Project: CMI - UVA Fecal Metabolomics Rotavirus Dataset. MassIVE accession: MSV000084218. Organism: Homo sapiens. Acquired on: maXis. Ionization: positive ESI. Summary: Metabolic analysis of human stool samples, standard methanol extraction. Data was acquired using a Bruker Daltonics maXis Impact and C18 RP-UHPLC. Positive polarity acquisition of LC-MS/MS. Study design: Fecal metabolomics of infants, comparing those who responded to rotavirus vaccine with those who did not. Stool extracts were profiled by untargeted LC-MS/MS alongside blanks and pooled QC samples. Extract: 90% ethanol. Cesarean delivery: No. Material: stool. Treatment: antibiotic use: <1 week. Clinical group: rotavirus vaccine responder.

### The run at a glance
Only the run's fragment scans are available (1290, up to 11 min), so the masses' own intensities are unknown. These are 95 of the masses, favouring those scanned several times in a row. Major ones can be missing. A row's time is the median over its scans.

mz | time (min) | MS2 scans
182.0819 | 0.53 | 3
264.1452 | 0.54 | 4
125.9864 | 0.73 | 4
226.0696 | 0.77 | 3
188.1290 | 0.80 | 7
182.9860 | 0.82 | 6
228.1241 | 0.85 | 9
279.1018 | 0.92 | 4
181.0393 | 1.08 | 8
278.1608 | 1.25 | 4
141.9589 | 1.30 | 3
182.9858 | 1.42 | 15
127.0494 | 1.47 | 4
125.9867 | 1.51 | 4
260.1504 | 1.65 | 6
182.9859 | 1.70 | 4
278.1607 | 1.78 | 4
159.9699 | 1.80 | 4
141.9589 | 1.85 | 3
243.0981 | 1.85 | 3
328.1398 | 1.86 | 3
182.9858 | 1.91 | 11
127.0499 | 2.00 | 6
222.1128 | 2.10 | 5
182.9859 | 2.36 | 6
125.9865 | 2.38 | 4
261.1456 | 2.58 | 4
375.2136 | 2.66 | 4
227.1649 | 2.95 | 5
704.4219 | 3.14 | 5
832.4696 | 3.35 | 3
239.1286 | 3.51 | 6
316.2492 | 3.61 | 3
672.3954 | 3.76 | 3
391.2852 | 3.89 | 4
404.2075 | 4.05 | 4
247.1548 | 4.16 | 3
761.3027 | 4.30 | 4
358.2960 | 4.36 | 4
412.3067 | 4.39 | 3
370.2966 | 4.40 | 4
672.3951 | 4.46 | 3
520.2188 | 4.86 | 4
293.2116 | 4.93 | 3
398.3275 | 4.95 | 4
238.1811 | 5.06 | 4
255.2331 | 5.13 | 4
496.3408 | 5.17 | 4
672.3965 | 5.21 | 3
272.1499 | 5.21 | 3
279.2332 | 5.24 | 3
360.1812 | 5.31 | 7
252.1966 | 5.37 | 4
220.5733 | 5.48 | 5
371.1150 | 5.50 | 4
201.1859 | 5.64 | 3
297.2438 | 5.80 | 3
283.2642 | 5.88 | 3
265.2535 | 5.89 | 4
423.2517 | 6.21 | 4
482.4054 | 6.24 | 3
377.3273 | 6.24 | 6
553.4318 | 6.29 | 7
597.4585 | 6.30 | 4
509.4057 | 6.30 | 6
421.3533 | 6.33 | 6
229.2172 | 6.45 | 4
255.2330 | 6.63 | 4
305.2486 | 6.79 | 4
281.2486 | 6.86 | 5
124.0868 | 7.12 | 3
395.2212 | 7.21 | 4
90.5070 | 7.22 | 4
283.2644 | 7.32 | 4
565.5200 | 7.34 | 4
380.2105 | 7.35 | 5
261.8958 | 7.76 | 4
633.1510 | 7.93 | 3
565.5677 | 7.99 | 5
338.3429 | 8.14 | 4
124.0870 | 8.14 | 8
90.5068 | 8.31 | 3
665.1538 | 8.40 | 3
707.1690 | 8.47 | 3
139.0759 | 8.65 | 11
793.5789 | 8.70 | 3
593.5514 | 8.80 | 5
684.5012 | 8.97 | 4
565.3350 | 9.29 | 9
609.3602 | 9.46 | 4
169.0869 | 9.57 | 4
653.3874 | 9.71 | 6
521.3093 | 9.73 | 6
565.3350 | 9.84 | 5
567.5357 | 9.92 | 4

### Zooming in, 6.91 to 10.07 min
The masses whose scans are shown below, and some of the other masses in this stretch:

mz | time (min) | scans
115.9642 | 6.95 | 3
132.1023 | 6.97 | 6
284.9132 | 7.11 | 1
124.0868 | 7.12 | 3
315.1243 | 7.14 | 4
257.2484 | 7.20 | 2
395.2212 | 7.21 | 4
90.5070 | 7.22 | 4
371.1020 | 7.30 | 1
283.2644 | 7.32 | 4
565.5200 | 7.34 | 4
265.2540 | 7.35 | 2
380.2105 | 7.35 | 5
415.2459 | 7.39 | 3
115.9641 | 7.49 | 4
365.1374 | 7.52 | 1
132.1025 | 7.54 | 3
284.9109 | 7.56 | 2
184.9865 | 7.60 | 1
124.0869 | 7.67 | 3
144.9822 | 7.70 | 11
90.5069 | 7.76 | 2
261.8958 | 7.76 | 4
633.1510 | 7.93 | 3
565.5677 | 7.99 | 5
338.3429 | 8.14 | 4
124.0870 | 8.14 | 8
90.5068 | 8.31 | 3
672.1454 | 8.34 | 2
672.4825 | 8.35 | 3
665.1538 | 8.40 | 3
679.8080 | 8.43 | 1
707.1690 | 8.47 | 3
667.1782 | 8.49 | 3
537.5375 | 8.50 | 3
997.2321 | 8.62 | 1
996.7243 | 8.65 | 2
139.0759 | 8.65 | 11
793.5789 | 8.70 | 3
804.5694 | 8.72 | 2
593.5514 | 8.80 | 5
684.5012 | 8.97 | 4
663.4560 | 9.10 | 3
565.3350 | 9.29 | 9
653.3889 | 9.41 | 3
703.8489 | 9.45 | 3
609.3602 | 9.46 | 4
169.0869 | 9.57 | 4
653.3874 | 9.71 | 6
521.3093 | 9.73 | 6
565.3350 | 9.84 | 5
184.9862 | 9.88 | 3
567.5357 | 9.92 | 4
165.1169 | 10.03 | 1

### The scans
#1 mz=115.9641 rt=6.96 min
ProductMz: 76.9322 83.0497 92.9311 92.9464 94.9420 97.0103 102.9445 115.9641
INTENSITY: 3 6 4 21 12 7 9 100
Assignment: Reads as inorganic or metal-containing ion.

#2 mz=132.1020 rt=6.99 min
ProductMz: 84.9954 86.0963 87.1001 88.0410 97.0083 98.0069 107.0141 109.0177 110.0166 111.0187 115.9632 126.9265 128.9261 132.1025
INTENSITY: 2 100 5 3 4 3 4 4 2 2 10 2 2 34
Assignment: Neutral losses: CH2O2 to 86.0963. [M+H]+ of C6H13NO2; a weak lead is Leucine, CC(C)CC(N)C(=O)O or something close to it. Likely class: Carboxylic acids and derivatives.

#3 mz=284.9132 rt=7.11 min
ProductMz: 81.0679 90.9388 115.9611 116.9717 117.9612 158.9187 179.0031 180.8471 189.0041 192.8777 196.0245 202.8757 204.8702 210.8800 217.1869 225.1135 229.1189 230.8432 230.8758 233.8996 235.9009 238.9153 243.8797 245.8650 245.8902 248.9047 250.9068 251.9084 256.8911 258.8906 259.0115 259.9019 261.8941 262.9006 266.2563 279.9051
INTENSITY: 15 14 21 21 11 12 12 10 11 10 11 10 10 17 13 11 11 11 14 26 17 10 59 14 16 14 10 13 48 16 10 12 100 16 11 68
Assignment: Reads as inorganic or metal-containing ion.

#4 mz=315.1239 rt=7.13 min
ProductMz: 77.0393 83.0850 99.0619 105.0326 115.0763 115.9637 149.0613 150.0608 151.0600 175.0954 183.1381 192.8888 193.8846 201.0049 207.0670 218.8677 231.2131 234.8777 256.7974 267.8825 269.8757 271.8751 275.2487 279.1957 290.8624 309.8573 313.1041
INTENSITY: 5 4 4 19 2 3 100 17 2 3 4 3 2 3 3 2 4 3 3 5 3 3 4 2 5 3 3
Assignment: Composition C18H19O5+; not identified further. A better scan would help confirm this. Some main peaks are unassigned, so the spectrum may be mixed.

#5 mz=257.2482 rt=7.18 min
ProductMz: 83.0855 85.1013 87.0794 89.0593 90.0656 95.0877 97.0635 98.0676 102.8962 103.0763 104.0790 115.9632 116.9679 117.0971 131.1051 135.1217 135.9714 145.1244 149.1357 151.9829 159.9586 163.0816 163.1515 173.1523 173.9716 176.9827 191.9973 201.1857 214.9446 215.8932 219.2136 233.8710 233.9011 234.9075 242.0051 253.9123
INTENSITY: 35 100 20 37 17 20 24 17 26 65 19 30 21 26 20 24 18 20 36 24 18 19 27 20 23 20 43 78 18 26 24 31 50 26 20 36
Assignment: Neutral losses: C4H8 to 201.1857. Fragments with one fitting formula: 89.0593 C4H9O2+, 85.1013 C6H13+, 83.0855 C6H11+. No confident formula. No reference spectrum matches.

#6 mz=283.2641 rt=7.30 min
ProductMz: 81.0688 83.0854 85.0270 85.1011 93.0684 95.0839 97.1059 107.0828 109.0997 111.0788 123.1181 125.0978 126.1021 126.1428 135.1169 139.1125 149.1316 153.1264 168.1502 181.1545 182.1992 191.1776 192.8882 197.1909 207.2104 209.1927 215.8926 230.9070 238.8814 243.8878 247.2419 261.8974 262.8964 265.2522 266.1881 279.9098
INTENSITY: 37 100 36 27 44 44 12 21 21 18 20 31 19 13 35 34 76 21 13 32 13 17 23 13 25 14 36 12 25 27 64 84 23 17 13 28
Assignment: Neutral losses: H2O to 265.2522, 2 H2O to 247.2419. Composition C18H35O2+; not identified further. May be an in-source fragment.

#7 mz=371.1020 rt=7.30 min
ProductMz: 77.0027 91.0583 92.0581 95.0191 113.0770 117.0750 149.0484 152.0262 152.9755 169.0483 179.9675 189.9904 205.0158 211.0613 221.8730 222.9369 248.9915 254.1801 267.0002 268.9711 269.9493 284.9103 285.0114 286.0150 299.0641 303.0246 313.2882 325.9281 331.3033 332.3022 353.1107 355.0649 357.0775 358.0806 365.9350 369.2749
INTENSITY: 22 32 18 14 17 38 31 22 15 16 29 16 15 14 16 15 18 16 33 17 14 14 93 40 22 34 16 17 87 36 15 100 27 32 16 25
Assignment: Reads as siloxane background ion. A better scan would help confirm this.

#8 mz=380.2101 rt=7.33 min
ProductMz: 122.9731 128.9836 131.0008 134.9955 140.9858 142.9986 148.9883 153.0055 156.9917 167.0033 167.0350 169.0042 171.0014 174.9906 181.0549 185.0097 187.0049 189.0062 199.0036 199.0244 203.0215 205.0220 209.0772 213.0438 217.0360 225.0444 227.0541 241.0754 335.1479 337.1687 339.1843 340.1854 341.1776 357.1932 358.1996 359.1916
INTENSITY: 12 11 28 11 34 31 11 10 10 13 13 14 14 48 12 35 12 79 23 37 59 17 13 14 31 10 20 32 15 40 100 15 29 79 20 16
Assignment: Reads as metal adduct ion.

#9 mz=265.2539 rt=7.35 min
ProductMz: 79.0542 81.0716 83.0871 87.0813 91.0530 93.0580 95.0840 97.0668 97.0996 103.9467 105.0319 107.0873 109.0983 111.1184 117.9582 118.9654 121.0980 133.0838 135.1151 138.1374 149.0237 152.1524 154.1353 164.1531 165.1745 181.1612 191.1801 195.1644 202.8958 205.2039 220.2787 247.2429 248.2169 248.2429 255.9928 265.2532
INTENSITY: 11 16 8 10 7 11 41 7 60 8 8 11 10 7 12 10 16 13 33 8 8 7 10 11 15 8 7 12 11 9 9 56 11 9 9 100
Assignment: Neutral losses: H2O to 247.2429. Composition C18H33O+; not identified further. May be an in-source fragment. Some main peaks are unassigned, so the spectrum may be mixed.

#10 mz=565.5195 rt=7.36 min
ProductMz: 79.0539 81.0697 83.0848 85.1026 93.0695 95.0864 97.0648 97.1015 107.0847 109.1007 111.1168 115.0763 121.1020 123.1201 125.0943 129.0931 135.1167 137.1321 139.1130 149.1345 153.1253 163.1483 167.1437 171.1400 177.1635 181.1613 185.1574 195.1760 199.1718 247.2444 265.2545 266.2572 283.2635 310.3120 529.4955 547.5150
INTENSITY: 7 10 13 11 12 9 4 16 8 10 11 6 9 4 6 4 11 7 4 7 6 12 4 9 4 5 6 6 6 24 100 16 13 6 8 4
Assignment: Composition C36H69O4+; not identified further.

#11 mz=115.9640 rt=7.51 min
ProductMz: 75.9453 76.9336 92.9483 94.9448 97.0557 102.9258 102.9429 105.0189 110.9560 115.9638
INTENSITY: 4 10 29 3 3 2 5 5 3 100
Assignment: Reads as inorganic or metal-containing ion.

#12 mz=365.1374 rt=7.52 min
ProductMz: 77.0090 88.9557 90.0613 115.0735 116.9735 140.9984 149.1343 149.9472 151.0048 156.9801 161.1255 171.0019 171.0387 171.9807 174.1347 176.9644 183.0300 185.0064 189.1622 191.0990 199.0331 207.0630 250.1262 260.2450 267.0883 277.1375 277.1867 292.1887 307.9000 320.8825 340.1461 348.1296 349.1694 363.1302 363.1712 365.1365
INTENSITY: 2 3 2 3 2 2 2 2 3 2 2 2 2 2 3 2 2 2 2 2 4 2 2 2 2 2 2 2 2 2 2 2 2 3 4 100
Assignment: Tentative composition C20H22NaO5+. A better scan would help confirm this.

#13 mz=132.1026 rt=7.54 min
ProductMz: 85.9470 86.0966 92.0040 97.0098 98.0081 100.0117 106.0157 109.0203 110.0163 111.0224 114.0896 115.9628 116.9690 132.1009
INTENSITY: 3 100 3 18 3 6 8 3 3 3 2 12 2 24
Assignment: Neutral losses: CH2O2 to 86.0966. [M+H]+ of C6H13NO2; a weak lead is Leucine, CC(C)CC(N)C(=O)O or something close to it. Likely class: Carboxylic acids and derivatives.

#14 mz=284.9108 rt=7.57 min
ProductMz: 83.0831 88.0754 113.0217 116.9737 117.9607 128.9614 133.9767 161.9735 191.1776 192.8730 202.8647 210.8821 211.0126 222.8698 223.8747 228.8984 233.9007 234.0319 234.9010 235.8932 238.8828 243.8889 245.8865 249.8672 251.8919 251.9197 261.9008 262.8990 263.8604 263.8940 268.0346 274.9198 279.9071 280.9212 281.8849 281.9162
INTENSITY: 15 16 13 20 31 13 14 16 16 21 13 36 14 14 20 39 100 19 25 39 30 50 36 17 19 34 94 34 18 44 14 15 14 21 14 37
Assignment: Reads as inorganic or metal-containing ion.

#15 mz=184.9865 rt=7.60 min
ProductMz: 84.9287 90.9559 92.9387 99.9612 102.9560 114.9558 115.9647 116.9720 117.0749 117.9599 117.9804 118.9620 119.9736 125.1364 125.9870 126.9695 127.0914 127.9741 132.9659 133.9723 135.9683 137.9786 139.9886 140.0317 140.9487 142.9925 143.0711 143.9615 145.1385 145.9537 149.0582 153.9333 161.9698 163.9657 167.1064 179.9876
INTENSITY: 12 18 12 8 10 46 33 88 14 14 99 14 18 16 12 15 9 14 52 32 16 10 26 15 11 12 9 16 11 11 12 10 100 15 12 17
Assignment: Reads as inorganic or metal-containing ion.

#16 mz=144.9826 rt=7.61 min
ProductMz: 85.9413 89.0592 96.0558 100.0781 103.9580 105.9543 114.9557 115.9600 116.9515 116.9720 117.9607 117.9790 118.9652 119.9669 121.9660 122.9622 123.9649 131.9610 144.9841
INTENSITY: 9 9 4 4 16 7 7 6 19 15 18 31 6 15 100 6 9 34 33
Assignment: Reads as inorganic or metal-containing ion. A better scan would help confirm this.

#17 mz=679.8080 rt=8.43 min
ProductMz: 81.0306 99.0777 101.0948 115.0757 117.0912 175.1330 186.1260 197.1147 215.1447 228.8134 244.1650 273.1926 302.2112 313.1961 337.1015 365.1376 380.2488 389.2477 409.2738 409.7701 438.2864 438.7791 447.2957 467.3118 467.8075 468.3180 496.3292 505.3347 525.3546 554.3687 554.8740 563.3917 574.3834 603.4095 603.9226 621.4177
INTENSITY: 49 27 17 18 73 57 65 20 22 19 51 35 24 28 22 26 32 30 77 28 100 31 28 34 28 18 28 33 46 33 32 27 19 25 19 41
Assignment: Fragments with one fitting formula: 117.0912 C6H13O2+, 115.0757 C6H11O2+. No confident formula. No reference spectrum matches.

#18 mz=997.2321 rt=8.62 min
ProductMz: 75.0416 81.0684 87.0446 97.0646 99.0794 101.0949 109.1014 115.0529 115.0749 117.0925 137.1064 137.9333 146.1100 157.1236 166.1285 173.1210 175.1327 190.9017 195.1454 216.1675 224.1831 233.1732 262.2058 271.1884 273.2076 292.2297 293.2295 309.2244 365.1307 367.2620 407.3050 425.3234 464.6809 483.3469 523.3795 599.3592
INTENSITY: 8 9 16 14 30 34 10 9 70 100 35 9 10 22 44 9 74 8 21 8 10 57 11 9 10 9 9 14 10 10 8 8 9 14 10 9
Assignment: Fragments with one fitting formula: 109.1014 C8H13+, 87.0446 C4H7O2+. No confident formula. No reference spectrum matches.

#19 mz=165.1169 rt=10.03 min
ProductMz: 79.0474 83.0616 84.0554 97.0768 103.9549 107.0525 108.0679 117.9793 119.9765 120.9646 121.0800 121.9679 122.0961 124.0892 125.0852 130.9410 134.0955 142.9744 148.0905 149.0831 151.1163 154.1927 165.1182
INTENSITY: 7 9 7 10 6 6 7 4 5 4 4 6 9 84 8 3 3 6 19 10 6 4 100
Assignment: Neutral losses: NH3 to 148.0905. No confident formula. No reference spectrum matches.

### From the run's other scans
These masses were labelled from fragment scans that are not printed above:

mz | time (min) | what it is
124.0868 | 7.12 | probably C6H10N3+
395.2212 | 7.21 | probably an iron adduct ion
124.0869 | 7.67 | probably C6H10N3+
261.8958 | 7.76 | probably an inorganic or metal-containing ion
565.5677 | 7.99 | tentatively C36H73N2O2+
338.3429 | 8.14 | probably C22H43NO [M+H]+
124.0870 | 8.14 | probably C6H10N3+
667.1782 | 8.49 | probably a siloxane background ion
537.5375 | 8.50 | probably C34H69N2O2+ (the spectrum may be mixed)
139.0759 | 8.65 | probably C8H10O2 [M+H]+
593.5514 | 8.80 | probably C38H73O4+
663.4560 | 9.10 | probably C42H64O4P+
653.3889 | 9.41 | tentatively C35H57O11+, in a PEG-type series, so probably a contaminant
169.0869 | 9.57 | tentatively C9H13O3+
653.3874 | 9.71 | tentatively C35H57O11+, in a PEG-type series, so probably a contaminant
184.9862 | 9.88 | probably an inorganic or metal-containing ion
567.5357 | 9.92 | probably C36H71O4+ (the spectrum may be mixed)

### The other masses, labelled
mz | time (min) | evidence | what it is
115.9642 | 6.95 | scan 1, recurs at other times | probably an inorganic or metal-containing ion (perhaps background, or a peak's tail)
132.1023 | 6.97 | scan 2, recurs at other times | tentatively Leucine or an isomer, C6H13NO2 [M+H]+ (perhaps background, or a peak's tail)
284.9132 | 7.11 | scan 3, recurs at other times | probably an inorganic or metal-containing ion (perhaps background, or a peak's tail)
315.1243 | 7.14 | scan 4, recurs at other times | probably C18H19O5+ (the spectrum may be mixed) (perhaps background, or a peak's tail)
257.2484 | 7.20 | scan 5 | unknown
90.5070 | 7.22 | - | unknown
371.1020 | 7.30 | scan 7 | probably a siloxane background ion
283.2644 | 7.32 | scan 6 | probably C18H35O2+
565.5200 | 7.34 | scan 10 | probably C36H69O4+
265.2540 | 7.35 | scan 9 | probably C18H33O+ (the spectrum may be mixed)
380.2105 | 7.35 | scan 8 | probably a metal adduct ion
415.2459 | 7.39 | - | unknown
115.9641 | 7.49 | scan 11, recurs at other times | probably an inorganic or metal-containing ion (perhaps background, or a peak's tail)
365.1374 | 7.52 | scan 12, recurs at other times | tentatively C20H22NaO5+ (perhaps background, or a peak's tail)
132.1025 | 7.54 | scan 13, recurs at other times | tentatively Leucine or an isomer, C6H13NO2 [M+H]+ (perhaps background, or a peak's tail)
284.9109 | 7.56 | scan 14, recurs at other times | probably an inorganic or metal-containing ion (perhaps background, or a peak's tail)
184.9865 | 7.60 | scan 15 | probably an inorganic or metal-containing ion
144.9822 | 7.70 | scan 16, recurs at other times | probably an inorganic or metal-containing ion (perhaps background, or a peak's tail)
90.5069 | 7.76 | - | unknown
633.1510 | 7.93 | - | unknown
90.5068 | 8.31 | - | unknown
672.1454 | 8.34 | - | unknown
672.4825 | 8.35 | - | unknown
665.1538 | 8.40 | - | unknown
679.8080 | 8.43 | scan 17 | unknown
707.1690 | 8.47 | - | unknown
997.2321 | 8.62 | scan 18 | unknown
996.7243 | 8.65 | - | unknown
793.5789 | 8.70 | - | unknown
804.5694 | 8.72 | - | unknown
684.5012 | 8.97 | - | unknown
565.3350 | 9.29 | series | likely an ethoxylated polymer, in a series 44.026 Da apart in neutral mass
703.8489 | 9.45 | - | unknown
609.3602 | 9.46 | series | likely an ethoxylated polymer, in a series 44.026 Da apart in neutral mass
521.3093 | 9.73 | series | likely an ethoxylated polymer, in a series 44.026 Da apart in neutral mass
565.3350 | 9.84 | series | likely an ethoxylated polymer, in a series 44.026 Da apart in neutral mass
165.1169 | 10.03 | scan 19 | unknown